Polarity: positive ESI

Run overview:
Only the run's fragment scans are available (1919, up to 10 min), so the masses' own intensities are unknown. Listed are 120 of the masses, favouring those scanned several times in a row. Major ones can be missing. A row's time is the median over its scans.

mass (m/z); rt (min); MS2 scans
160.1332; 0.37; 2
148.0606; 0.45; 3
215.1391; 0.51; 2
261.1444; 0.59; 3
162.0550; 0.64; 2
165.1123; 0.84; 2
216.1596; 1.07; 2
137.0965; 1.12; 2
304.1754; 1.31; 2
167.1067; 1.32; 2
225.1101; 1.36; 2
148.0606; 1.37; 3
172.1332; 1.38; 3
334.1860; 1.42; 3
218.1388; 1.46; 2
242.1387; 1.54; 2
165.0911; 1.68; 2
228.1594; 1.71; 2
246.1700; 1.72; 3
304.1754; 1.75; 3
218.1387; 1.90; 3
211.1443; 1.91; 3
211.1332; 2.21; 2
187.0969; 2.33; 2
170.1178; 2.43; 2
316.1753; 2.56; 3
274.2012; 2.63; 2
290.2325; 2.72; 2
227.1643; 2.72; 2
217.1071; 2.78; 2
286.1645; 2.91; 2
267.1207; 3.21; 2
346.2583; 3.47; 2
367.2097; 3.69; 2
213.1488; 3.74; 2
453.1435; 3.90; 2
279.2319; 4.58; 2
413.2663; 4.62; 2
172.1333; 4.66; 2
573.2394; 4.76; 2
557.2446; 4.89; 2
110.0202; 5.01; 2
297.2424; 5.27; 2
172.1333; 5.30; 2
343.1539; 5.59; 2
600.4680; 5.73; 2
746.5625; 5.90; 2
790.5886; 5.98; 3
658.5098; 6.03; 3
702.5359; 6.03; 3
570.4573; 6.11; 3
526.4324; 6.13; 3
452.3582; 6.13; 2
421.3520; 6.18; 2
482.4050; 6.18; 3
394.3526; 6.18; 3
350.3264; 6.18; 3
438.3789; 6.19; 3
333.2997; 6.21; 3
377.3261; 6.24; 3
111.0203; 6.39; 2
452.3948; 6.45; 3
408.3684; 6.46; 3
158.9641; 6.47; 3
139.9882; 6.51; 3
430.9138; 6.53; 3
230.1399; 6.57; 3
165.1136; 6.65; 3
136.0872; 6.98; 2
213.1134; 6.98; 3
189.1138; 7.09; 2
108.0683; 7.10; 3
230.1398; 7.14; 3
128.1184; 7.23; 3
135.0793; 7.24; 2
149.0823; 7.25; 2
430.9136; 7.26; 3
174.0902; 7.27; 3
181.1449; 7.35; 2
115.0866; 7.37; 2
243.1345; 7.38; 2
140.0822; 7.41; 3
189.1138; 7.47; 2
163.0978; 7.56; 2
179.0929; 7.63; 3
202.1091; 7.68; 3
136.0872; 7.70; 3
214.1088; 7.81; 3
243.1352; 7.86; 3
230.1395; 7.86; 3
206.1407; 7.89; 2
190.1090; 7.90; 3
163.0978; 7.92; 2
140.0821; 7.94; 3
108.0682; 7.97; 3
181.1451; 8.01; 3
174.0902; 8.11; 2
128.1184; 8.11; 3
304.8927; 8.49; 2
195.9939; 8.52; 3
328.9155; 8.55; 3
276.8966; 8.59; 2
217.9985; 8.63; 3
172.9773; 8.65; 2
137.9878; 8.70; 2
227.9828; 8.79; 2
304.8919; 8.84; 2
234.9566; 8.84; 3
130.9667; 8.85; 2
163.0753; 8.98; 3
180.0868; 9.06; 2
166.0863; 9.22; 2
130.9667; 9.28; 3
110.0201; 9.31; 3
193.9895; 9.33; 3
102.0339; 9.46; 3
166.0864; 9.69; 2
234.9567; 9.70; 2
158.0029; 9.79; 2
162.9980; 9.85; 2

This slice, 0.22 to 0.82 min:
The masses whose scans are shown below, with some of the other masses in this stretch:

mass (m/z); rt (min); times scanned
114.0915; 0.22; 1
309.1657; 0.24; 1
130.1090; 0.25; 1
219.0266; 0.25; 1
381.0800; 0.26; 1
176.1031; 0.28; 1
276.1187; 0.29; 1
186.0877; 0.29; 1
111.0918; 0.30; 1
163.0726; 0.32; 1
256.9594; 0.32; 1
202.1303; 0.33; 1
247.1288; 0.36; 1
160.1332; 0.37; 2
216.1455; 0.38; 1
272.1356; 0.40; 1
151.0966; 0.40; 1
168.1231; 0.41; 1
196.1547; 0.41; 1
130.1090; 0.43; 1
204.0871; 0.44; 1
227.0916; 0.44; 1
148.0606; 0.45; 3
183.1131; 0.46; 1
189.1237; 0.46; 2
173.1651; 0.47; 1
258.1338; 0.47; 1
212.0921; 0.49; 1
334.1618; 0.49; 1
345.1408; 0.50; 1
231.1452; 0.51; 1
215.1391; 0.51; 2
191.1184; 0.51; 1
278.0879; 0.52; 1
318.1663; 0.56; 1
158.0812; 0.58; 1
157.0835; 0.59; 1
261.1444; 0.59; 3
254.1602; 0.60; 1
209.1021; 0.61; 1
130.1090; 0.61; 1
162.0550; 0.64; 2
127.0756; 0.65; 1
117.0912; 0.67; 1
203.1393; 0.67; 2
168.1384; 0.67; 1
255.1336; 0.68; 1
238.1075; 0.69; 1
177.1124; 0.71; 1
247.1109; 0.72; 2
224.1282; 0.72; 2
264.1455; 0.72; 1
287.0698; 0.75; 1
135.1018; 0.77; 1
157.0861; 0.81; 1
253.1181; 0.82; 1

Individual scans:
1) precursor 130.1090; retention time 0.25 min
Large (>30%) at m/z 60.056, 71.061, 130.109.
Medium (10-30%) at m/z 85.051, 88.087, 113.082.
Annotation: Ion formula C4H12N5+; adduct and structure open. Confidence 1.00. Class: Organonitrogen compounds.
Peak assignments: 71.061 = C3H7N2+ loss of CH5N3; 88.087 = C3H10N3+ loss of CH2N2; 113.082 = C4H9N4+ loss of NH3; 130.109 = precursor

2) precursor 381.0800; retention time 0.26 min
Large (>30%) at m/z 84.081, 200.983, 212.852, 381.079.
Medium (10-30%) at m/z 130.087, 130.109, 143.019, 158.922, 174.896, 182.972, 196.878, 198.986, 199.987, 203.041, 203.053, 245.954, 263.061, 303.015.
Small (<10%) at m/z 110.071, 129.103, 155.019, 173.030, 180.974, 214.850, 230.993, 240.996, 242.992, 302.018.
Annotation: Small ions: 130.087 C6H12NO2+, 129.103 C6H13N2O+, 110.071 C5H8N3+, 84.081 C5H10N+. Often a marker: 84.081 (lysine or pipecolate immonium); isomers are possible. No confident formula. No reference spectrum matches.

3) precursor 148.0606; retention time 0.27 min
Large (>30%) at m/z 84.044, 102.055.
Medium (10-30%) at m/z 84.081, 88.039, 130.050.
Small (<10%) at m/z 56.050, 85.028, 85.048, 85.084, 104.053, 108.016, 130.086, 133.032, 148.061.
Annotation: [M+H]+ of C5H9NO4. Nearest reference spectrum glutamic acid, NC(CCC(=O)O)C(=O)O; the fit is partial, so an isomer is as likely. Compound class: Carboxylic acids and derivatives.
Peak assignments: 56.050 = C3H6N+ loss of C2H4O4; 84.044 = C4H6NO+ loss of CH2O2 + H2O; 85.028 = C4H5O2+ loss of CH5NO2; 102.055 = C4H8NO2+ loss of CH2O2; 130.050 = C5H8NO3+ loss of H2O; 148.061 = precursor

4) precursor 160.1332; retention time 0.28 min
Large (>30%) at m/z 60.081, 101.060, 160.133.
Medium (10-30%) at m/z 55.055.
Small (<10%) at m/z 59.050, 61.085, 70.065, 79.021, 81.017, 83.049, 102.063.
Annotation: Ion formula C8H18NO2+; adduct and structure open. Confidence 1.00.
Peak assignments: 55.055 = C4H7+ loss of C4H11NO2; 60.081 = C3H10N+ loss of C5H8O2; 83.049 = C5H7O+; 101.060 = C5H9O2+ loss of C3H9N; 160.133 = precursor

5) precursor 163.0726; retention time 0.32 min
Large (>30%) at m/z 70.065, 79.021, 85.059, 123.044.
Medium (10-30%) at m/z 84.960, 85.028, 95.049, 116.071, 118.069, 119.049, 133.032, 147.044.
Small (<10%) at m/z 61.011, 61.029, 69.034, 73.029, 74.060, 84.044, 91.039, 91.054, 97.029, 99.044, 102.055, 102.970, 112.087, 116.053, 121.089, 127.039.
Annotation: Small ions: 116.071 C5H10NO2+, 95.049 C6H7O+, 85.028 C4H5O2+, 69.034 C4H5O+, 61.029 C2H5O2+. No confident formula. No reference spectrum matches.

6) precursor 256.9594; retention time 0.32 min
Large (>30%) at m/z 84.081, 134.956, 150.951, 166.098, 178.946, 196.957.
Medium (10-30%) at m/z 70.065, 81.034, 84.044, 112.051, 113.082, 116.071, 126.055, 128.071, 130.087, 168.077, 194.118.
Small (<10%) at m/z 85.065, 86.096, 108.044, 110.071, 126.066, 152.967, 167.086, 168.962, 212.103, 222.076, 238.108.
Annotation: Likely inorganic or metal-containing ion. This scan alone may not settle the call. Confidence 0.77.

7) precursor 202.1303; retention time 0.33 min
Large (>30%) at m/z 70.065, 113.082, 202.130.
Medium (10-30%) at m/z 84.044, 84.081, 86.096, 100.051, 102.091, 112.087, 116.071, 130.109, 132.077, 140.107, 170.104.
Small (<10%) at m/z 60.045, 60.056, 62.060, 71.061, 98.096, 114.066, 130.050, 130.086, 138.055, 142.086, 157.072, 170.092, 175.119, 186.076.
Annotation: Mass differences fit HCN to 175.119, CH4O to 170.104, C2H7N to 157.072. Ranked ion formulas (unconfirmed): C7H16N5O2+ 0.58. Top candidate: [M+H]+ of C7H15N5O2. Assuming C7H16N5O2+: assigned ions: 175.119 C6H15N4O2+, 170.104 C6H12N5O+, 157.072 C5H9N4O2+, 132.077 C4H10N3O2+, 116.071 C5H10NO2+, 114.066 C4H8N3O+, 113.082 C4H9N4+, 112.087 C5H10N3+, 102.091 C5H12NO+, 100.051 C3H6N3O+, 86.096 C5H12N+, 84.081 C5H10N+, 84.044 C4H6NO+, 71.061 C3H7N2+, 70.065 C4H8N+, 62.060 C2H8NO+, 60.045 C2H6NO+. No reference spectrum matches.

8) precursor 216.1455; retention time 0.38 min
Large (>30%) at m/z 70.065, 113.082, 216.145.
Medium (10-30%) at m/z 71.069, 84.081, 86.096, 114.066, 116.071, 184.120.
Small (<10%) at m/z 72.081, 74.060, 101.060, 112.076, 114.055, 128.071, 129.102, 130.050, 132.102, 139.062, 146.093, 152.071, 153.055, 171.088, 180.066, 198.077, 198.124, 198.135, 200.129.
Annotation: Tentative composition C8H18N5O2+. Confidence 0.63.
Peak assignments: 70.065 = C4H8N+ loss of C4H10N4O2; 72.081 = C4H10N+ loss of C4H8N4O2; 74.060 = C3H8NO+ loss of C5H10N4O; 84.081 = C5H10N+ loss of C3H8N4O2; 86.096 = C5H12N+ loss of C3H6N4O2; 101.060 = C5H9O2+ loss of C3H9N5; 112.076 = C6H10NO+ loss of C2H8N4O; 113.082 = C4H9N4+ loss of C4H9NO2; 114.055 = C5H8NO2+ loss of C3H10N4; 114.066 = C4H8N3O+ loss of C4H10N2O; 116.071 = C5H10NO2+ loss of C3H8N4; 128.071 = C6H10NO2+ loss of C2H8N4; 129.102 = C6H13N2O+ loss of C2H5N3O; 132.102 = C6H14NO2+ loss of C2H4N4; 139.062 = C5H7N4O+; 146.093 = C5H12N3O2+ loss of C3H6N2; 171.088 = C6H11N4O2+ loss of C2H7N; 184.120 = C7H14N5O+ loss of CH4O; 198.135 = C8H16N5O+ loss of H2O; 216.145 = precursor

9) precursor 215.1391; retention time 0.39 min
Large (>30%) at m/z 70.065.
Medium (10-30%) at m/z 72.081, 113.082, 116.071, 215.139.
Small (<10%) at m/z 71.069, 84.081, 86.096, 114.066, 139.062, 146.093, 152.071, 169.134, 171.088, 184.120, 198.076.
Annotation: Ion C10H19N2O3+, likely [M+H]+ of C10H18N2O3; structure open. Confidence 0.95. Class: Carboxylic acids and derivatives.
Peak assignments: 70.065 = C4H8N+ loss of C6H11NO3; 72.081 = C4H10N+ loss of C6H9NO3; 84.081 = C5H10N+ loss of C5H9NO3; 116.071 = C5H10NO2+ loss of C5H9NO; 169.134 = C9H17N2O+ loss of CH2O2; 215.139 = precursor

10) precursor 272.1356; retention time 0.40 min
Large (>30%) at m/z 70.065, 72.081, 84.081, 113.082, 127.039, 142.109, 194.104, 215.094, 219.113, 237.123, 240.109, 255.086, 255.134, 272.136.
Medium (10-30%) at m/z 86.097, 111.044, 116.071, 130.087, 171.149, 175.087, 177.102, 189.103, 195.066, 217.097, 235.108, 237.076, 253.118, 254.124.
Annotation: Ion C10H18N5O4+, likely [M+H]+ of C10H17N5O4; structure open. This scan alone may not settle the call. Confidence 0.72.
Peak assignments: 70.065 = C4H8N+; 72.081 = C4H10N+; 84.081 = C5H10N+ loss of C5H8N4O4; 86.097 = C5H12N+ loss of C5H6N4O4; 111.044 = C6H7O2+ loss of C4H11N5O2; 113.082 = C4H9N4+ loss of C6H9NO4; 116.071 = C5H10NO2+ loss of C5H8N4O2; 127.039 = C6H7O3+ loss of C4H11N5O; 130.087 = C6H12NO2+ loss of C4H6N4O2; 142.109 = C5H12N5+ loss of C5H6O4; 194.104 = C8H12N5O+ loss of C2H6O3; 240.109 = C9H14N5O3+ loss of CH4O; 253.118 = C10H15N5O3+•; 254.124 = C10H16N5O3+ loss of H2O; 272.136 = precursor

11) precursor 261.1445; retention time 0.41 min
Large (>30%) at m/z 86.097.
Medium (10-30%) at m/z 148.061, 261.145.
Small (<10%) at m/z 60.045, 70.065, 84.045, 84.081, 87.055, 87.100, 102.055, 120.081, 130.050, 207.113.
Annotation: Neutral formula C11H20N2O5 ([M+H]+); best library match Leu-Glu, SMILES CC(C)CC(N)C(=O)NC(CCC(=O)O)C(=O)O. Isomers are not excluded. Compound class: Organic acids and derivatives > Carboxylic acids and derivatives.
Peak assignments: 60.045 = C2H6NO+; 70.065 = C4H8N+ loss of C7H13NO5; 84.045 = C4H6NO+ loss of C7H15NO4; 84.081 = C5H10N+ loss of C6H11NO5; 86.097 = C5H12N+ loss of C6H9NO5; 102.055 = C4H8NO2+ loss of C7H13NO3; 130.050 = C5H8NO3+ loss of C6H13NO2; 148.061 = C5H10NO4+ loss of C6H11NO; 261.145 = precursor

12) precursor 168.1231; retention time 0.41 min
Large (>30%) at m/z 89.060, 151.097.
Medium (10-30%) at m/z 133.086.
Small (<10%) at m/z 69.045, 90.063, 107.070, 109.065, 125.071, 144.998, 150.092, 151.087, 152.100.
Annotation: Ion C6H18NO4+, likely [M+NH4]+ of C6H14O4; structure open. Confidence 0.99.
Peak assignments: 89.060 = C4H9O2+; 107.070 = C4H11O3+ loss of C2H7NO; 133.086 = C6H13O3+ loss of H2O + NH3; 151.097 = C6H15O4+ loss of NH3
Chance of each structure for C6H14O4 [M+NH4]+: Triethylene glycol, OCCOCCOCCO 32%; something else 68%

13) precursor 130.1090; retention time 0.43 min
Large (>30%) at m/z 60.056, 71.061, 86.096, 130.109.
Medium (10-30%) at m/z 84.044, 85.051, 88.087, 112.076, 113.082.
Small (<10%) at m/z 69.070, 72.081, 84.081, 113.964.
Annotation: Ion C4H12N5+, likely [M+H]+ of C4H11N5; structure open. Confidence 0.97. Class: Organonitrogen compounds.
Peak assignments: 71.061 = C3H7N2+ loss of CH5N3; 88.087 = C3H10N3+ loss of CH2N2; 113.082 = C4H9N4+ loss of NH3; 130.109 = precursor

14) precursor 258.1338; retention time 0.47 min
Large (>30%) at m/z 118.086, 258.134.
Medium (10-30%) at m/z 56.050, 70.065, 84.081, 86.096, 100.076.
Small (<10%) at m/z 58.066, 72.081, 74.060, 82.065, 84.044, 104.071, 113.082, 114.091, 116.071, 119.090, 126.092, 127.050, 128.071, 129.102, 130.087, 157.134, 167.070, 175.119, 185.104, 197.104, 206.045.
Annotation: Ion C12H20NO5+, likely [M+H]+ of C12H19NO5; structure open. Confidence 0.98. Class: Phenol ethers.
Peak assignments: 56.050 = C3H6N+; 58.066 = C3H8N+; 70.065 = C4H8N+ loss of C8H12O5; 72.081 = C4H10N+ loss of C8H10O5; 74.060 = C3H8NO+ loss of C9H12O4; 82.065 = C5H8N+ loss of C7H12O5; 84.044 = C4H6NO+ loss of C8H14O4; 84.081 = C5H10N+ loss of C7H10O5; 86.096 = C5H12N+ loss of C7H8O5; 100.076 = C5H10NO+ loss of C7H10O4; 114.091 = C6H12NO+ loss of C6H8O4; 116.071 = C5H10NO2+ loss of C7H10O3; 118.086 = C5H12NO2+ loss of C7H8O3; 130.087 = C6H12NO2+ loss of C6H8O3; 167.070 = C9H11O3+ loss of C3H9NO2; 258.134 = precursor

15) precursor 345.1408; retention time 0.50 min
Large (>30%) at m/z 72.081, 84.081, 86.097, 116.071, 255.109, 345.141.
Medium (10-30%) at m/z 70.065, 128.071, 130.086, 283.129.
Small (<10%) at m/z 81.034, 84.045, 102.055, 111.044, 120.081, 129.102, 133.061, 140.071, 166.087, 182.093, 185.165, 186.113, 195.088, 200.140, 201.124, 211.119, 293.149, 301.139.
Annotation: Ranked ion formulas (unconfirmed): C13H21N4O7+ 0.81. Top candidate: [M+H]+ of C13H20N4O7. Assuming C13H21N4O7+: fragment formulas: 255.109 C10H15N4O4+, 201.124 C9H17N2O3+, 200.140 C9H18N3O2+, 195.088 C8H11N4O2+, 186.113 C9H16NO3+, 185.165 C10H21N2O+, 182.093 C8H12N3O2+, 166.087 C9H12NO2+, 140.071 C7H10NO2+, 133.061 C4H9N2O3+, 130.086 C6H12NO2+, 129.102 C6H13N2O+, 128.071 C6H10NO2+, 120.081 C8H10N+, 116.071 C5H10NO2+, 111.044 C6H7O2+, 102.055 C4H8NO2+, 86.097 C5H12N+, 84.081 C5H10N+, 84.045 C4H6NO+, 81.034 C5H5O+, 72.081 C4H10N+, 70.065 C4H8N+. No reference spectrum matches.

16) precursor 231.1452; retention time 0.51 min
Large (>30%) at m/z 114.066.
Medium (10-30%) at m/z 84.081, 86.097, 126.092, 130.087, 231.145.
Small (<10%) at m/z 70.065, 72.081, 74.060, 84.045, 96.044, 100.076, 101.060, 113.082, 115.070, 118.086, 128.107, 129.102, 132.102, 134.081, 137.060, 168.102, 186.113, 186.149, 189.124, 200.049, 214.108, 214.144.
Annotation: Ion C9H19N4O3+, likely [M+H]+ of C9H18N4O3; structure open. Confidence 0.95. Class: Carboxylic acids and derivatives.
Peak assignments: 70.065 = C4H8N+ loss of C5H11N3O3; 72.081 = C4H10N+ loss of C5H9N3O3; 84.081 = C5H10N+ loss of C4H9N3O3; 86.097 = C5H12N+ loss of C4H7N3O3; 100.076 = C5H10NO+ loss of C4H9N3O2; 101.060 = C5H9O2+ loss of C4H10N4O; 114.066 = C4H8N3O+ loss of C5H11NO2; 126.092 = C7H12NO+ loss of C2H7N3O2; 128.107 = C7H14NO+ loss of C2H5N3O2; 129.102 = C6H13N2O+ loss of C3H6N2O2; 130.087 = C6H12NO2+ loss of C3H7N3O; 189.124 = C8H17N2O3+ loss of CH2N2; 231.145 = precursor
Chance of each structure for C9H18N4O3 [M+H]+: CC(C)C(NC(=O)CN(C)C(=N)N)C(=O)O 19%; CC(NC(=N)N)C(=O)NC(C(=O)O)C(C)C (in silico) 5%; something else 76%

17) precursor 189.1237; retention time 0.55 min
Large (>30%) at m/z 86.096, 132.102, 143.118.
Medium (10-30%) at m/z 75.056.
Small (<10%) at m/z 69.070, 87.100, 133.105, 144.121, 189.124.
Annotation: Ion C8H17N2O3+, likely [M+H]+ of C8H16N2O3; structure open. Confidence 0.97. Class: Carboxylic acids and derivatives.
Peak assignments: 69.070 = C5H9+ loss of C3H8N2O3; 75.056 = C2H7N2O+ loss of C6H10O2; 86.096 = C5H12N+ loss of C3H5NO3; 132.102 = C6H14NO2+ loss of C2H3NO; 143.118 = C7H15N2O+ loss of CH2O2; 189.124 = precursor
Chance of each structure for C8H16N2O3 [M+H]+: Gly-Ile, CCC(C)C(NC(=O)CN)C(=O)O 15%; Gly-Leu, CC(C)CC(NC(=O)CN)C(=O)O 12%; something else 73%

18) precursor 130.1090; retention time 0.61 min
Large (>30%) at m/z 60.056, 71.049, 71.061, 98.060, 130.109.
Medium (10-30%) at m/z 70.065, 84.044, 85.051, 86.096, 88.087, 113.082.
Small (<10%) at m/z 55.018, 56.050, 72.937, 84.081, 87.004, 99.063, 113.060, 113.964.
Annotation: Ion C4H12N5+, likely [M+H]+ of C4H11N5; structure open. Confidence 0.94. Class: Organonitrogen compounds.
Peak assignments: 71.061 = C3H7N2+ loss of CH5N3; 88.087 = C3H10N3+ loss of CH2N2; 113.082 = C4H9N4+ loss of NH3; 130.109 = precursor

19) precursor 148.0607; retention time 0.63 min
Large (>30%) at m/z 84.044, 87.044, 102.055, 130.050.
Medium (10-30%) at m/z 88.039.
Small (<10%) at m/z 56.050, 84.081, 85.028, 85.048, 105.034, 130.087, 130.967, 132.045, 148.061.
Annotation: [M+H]+ of C5H9NO4. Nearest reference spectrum glutamic acid, NC(CCC(=O)O)C(=O)O; the fit is partial, so an isomer is as likely. Class: Organic acids and derivatives / Carboxylic acids and derivatives.
Peak assignments: 56.050 = C3H6N+ loss of C2H4O4; 84.044 = C4H6NO+ loss of CH2O2 + H2O; 85.028 = C4H5O2+ loss of CH5NO2; 102.055 = C4H8NO2+ loss of CH2O2; 130.050 = C5H8NO3+ loss of H2O; 148.061 = precursor

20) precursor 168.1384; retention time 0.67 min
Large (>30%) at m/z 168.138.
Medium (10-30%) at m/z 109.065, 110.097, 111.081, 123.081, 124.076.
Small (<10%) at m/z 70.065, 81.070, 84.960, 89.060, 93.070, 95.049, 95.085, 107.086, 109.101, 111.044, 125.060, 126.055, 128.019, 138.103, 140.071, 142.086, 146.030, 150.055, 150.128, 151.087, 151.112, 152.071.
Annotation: Ion formula C10H18NO+; adduct and structure open. Confidence 0.99.
Peak assignments: 70.065 = C4H8N+ loss of C6H10O; 81.070 = C6H9+ loss of C4H9NO; 93.070 = C7H9+ loss of C3H9NO; 95.049 = C6H7O+ loss of C4H11N; 95.085 = C7H11+ loss of C3H7NO; 107.086 = C8H11+ loss of C2H7NO; 109.065 = C7H9O+ loss of C3H9N; 109.101 = C8H13+ loss of C2H5NO; 110.097 = C7H12N+ loss of C3H6O; 111.081 = C7H11O+ loss of C3H7N; 123.081 = C8H11O+ loss of C2H7N; 124.076 = C7H10NO+ loss of C3H8; 150.128 = C10H16N+ loss of H2O; 151.112 = C10H15O+ loss of NH3; 168.138 = precursor

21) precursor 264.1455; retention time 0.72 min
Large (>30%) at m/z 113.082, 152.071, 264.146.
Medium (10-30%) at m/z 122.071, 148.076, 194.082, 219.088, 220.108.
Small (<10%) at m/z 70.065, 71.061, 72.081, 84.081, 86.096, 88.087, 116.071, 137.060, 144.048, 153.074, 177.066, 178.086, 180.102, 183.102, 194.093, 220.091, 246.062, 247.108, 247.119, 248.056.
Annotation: Ion formula C12H18N5O2+; adduct and structure open. Confidence 0.93.
Peak assignments: 70.065 = C4H8N+ loss of C8H10N4O2; 71.061 = C3H7N2+ loss of C9H11N3O2; 72.081 = C4H10N+ loss of C8H8N4O2; 84.081 = C5H10N+ loss of C7H8N4O2; 86.096 = C5H12N+ loss of C7H6N4O2; 88.087 = C3H10N3+ loss of C9H8N2O2; 113.082 = C4H9N4+ loss of C8H9NO2; 116.071 = C5H10NO2+ loss of C7H8N4; 122.071 = C6H8N3+ loss of C6H10N2O2; 137.060 = C8H9O2+ loss of C4H9N5; 148.076 = C9H10NO+ loss of C3H8N4O; 152.071 = C8H10NO2+ loss of C4H8N4; 177.066 = C9H9N2O2+ loss of C3H9N3; 178.086 = C10H12NO2+ loss of C2H6N4; 180.102 = C10H14NO2+ loss of C2H4N4; 194.093 = C9H12N3O2+ loss of C3H6N2; 219.088 = C10H11N4O2+ loss of C2H7N; 220.108 = C11H14N3O2+ loss of CH4N2; 247.119 = C12H15N4O2+ loss of NH3; 264.146 = precursor

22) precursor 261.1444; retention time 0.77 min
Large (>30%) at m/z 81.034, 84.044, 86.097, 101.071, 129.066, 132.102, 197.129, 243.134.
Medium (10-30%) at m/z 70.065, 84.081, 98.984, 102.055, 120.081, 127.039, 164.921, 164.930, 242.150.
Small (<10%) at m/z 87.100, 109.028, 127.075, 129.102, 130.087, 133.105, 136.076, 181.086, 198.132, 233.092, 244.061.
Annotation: Ion C11H21N2O5+, likely [M+H]+ of C11H20N2O5; structure open. Confidence 0.95. Class: Carboxylic acids and derivatives.
Peak assignments: 70.065 = C4H8N+ loss of C7H13NO5; 81.034 = C5H5O+ loss of C6H16N2O4; 84.044 = C4H6NO+ loss of C7H15NO4; 84.081 = C5H10N+ loss of C6H11NO5; 86.097 = C5H12N+ loss of C6H9NO5; 101.071 = C4H9N2O+ loss of C7H12O4; 102.055 = C4H8NO2+ loss of C7H13NO3; 109.028 = C6H5O2+; 120.081 = C8H10N+; 127.039 = C6H7O3+ loss of C5H14N2O2; 127.075 = C7H11O2+ loss of C4H10N2O3; 129.066 = C5H9N2O2+ loss of C6H12O3; 129.102 = C6H13N2O+ loss of C5H8O4; 130.087 = C6H12NO2+ loss of C5H9NO3; 132.102 = C6H14NO2+ loss of C5H7NO3; 136.076 = C8H10NO+; 181.086 = C10H13O3+; 197.129 = C10H17N2O2+ loss of CH2O2 + H2O; 243.134 = C11H19N2O4+ loss of H2O
Chance of each structure for C11H20N2O5 [M+H]+: Glu-Leu, CC(C)CC(NC(=O)C(N)CCC(=O)O)C(=O)O 19%; glutamylisoleucine, CCC(C)C(NC(=O)C(N)CCC(=O)O)C(=O)O 10%; something else 71%

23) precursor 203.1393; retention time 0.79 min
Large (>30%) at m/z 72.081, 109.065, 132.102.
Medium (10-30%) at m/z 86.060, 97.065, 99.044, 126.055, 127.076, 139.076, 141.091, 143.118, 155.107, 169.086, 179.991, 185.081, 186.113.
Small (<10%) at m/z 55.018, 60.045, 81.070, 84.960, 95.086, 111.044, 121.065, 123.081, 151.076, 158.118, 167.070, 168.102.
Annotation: Ion formula C9H19N2O3+; adduct and structure open. Confidence 0.98.
Peak assignments: 55.018 = C3H3O+ loss of C6H16N2O2; 60.045 = C2H6NO+ loss of C7H13NO2; 72.081 = C4H10N+ loss of C5H9NO3; 81.070 = C6H9+ loss of C3H10N2O3; 86.060 = C4H8NO+ loss of C5H11NO2; 95.086 = C7H11+ loss of C2H8N2O3; 97.065 = C6H9O+ loss of C3H10N2O2; 99.044 = C5H7O2+ loss of C4H12N2O; 109.065 = C7H9O+; 111.044 = C6H7O2+; 121.065 = C8H9O+; 123.081 = C8H11O+; 126.055 = C6H8NO2+; 127.076 = C7H11O2+ loss of C2H8N2O; 132.102 = C6H14NO2+ loss of C3H5NO; 139.076 = C8H11O2+; 141.091 = C8H13O2+ loss of CH6N2O; 143.118 = C7H15N2O+ loss of C2H4O2; 158.118 = C8H16NO2+ loss of CH3NO; 168.102 = C9H14NO2+ loss of H2O + NH3; 186.113 = C9H16NO3+ loss of NH3

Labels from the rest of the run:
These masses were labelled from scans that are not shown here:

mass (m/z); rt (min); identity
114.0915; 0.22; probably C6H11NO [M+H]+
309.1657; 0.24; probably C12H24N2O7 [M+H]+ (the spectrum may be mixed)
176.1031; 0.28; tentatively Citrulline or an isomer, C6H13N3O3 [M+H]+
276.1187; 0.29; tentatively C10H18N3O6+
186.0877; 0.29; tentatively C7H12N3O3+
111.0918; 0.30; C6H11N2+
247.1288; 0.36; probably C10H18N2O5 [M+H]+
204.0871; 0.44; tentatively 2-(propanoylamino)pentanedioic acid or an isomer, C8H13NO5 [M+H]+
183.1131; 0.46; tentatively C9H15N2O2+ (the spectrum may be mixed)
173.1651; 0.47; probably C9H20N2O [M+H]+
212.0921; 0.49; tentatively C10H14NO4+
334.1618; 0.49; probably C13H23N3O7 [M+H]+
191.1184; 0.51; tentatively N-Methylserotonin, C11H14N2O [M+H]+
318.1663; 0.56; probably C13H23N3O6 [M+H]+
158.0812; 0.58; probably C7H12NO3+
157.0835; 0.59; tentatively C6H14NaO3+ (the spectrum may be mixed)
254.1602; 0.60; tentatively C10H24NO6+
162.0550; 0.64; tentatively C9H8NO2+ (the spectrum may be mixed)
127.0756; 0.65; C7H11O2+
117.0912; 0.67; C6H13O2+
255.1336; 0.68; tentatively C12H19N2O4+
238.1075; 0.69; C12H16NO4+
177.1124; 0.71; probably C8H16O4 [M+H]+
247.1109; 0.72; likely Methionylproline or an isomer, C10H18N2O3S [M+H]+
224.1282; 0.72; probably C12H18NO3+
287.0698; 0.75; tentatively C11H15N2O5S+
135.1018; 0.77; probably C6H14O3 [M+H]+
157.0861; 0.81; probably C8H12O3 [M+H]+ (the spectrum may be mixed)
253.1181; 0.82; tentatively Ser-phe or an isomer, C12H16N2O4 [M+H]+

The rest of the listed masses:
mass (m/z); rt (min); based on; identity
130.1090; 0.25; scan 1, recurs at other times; C4H12N5+ (perhaps background, or a peak's tail)
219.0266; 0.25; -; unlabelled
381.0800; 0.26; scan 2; unlabelled
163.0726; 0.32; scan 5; unlabelled
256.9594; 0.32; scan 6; probably an inorganic or metal-containing ion
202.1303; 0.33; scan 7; unlabelled
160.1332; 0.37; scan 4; C8H18NO2+
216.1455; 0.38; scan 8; tentatively C8H18N5O2+
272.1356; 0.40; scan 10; probably C10H17N5O4 [M+H]+
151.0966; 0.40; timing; probably [M+H]+ of the molecule that gives 168.1231 (C6H14O4)
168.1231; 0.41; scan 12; probably C6H14O4 [M+NH4]+
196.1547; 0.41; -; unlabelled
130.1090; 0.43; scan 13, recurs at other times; probably C4H11N5 [M+H]+ (perhaps background, or a peak's tail)
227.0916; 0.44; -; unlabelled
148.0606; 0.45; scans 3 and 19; tentatively glutamic acid or an isomer, C5H9NO4 [M+H]+
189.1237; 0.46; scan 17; probably C8H16N2O3 [M+H]+
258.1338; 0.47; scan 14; probably C12H19NO5 [M+H]+
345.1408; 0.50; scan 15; unlabelled
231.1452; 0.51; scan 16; probably C9H18N4O3 [M+H]+
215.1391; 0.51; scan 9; probably C10H18N2O3 [M+H]+
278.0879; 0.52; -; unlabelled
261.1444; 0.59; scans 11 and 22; putatively Leu-Glu or an isomer, C11H20N2O5 [M+H]+
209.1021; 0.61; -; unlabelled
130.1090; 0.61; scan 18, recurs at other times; probably C4H11N5 [M+H]+ (perhaps background, or a peak's tail)
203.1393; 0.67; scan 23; C9H19N2O3+
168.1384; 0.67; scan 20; C10H18NO+
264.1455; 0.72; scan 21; C12H18N5O2+

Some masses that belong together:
- At 0.41 min, 2 masses probably come from one molecule, C6H14O4: 168.1231 [M+NH4]+ and 151.0966 [M+H]+.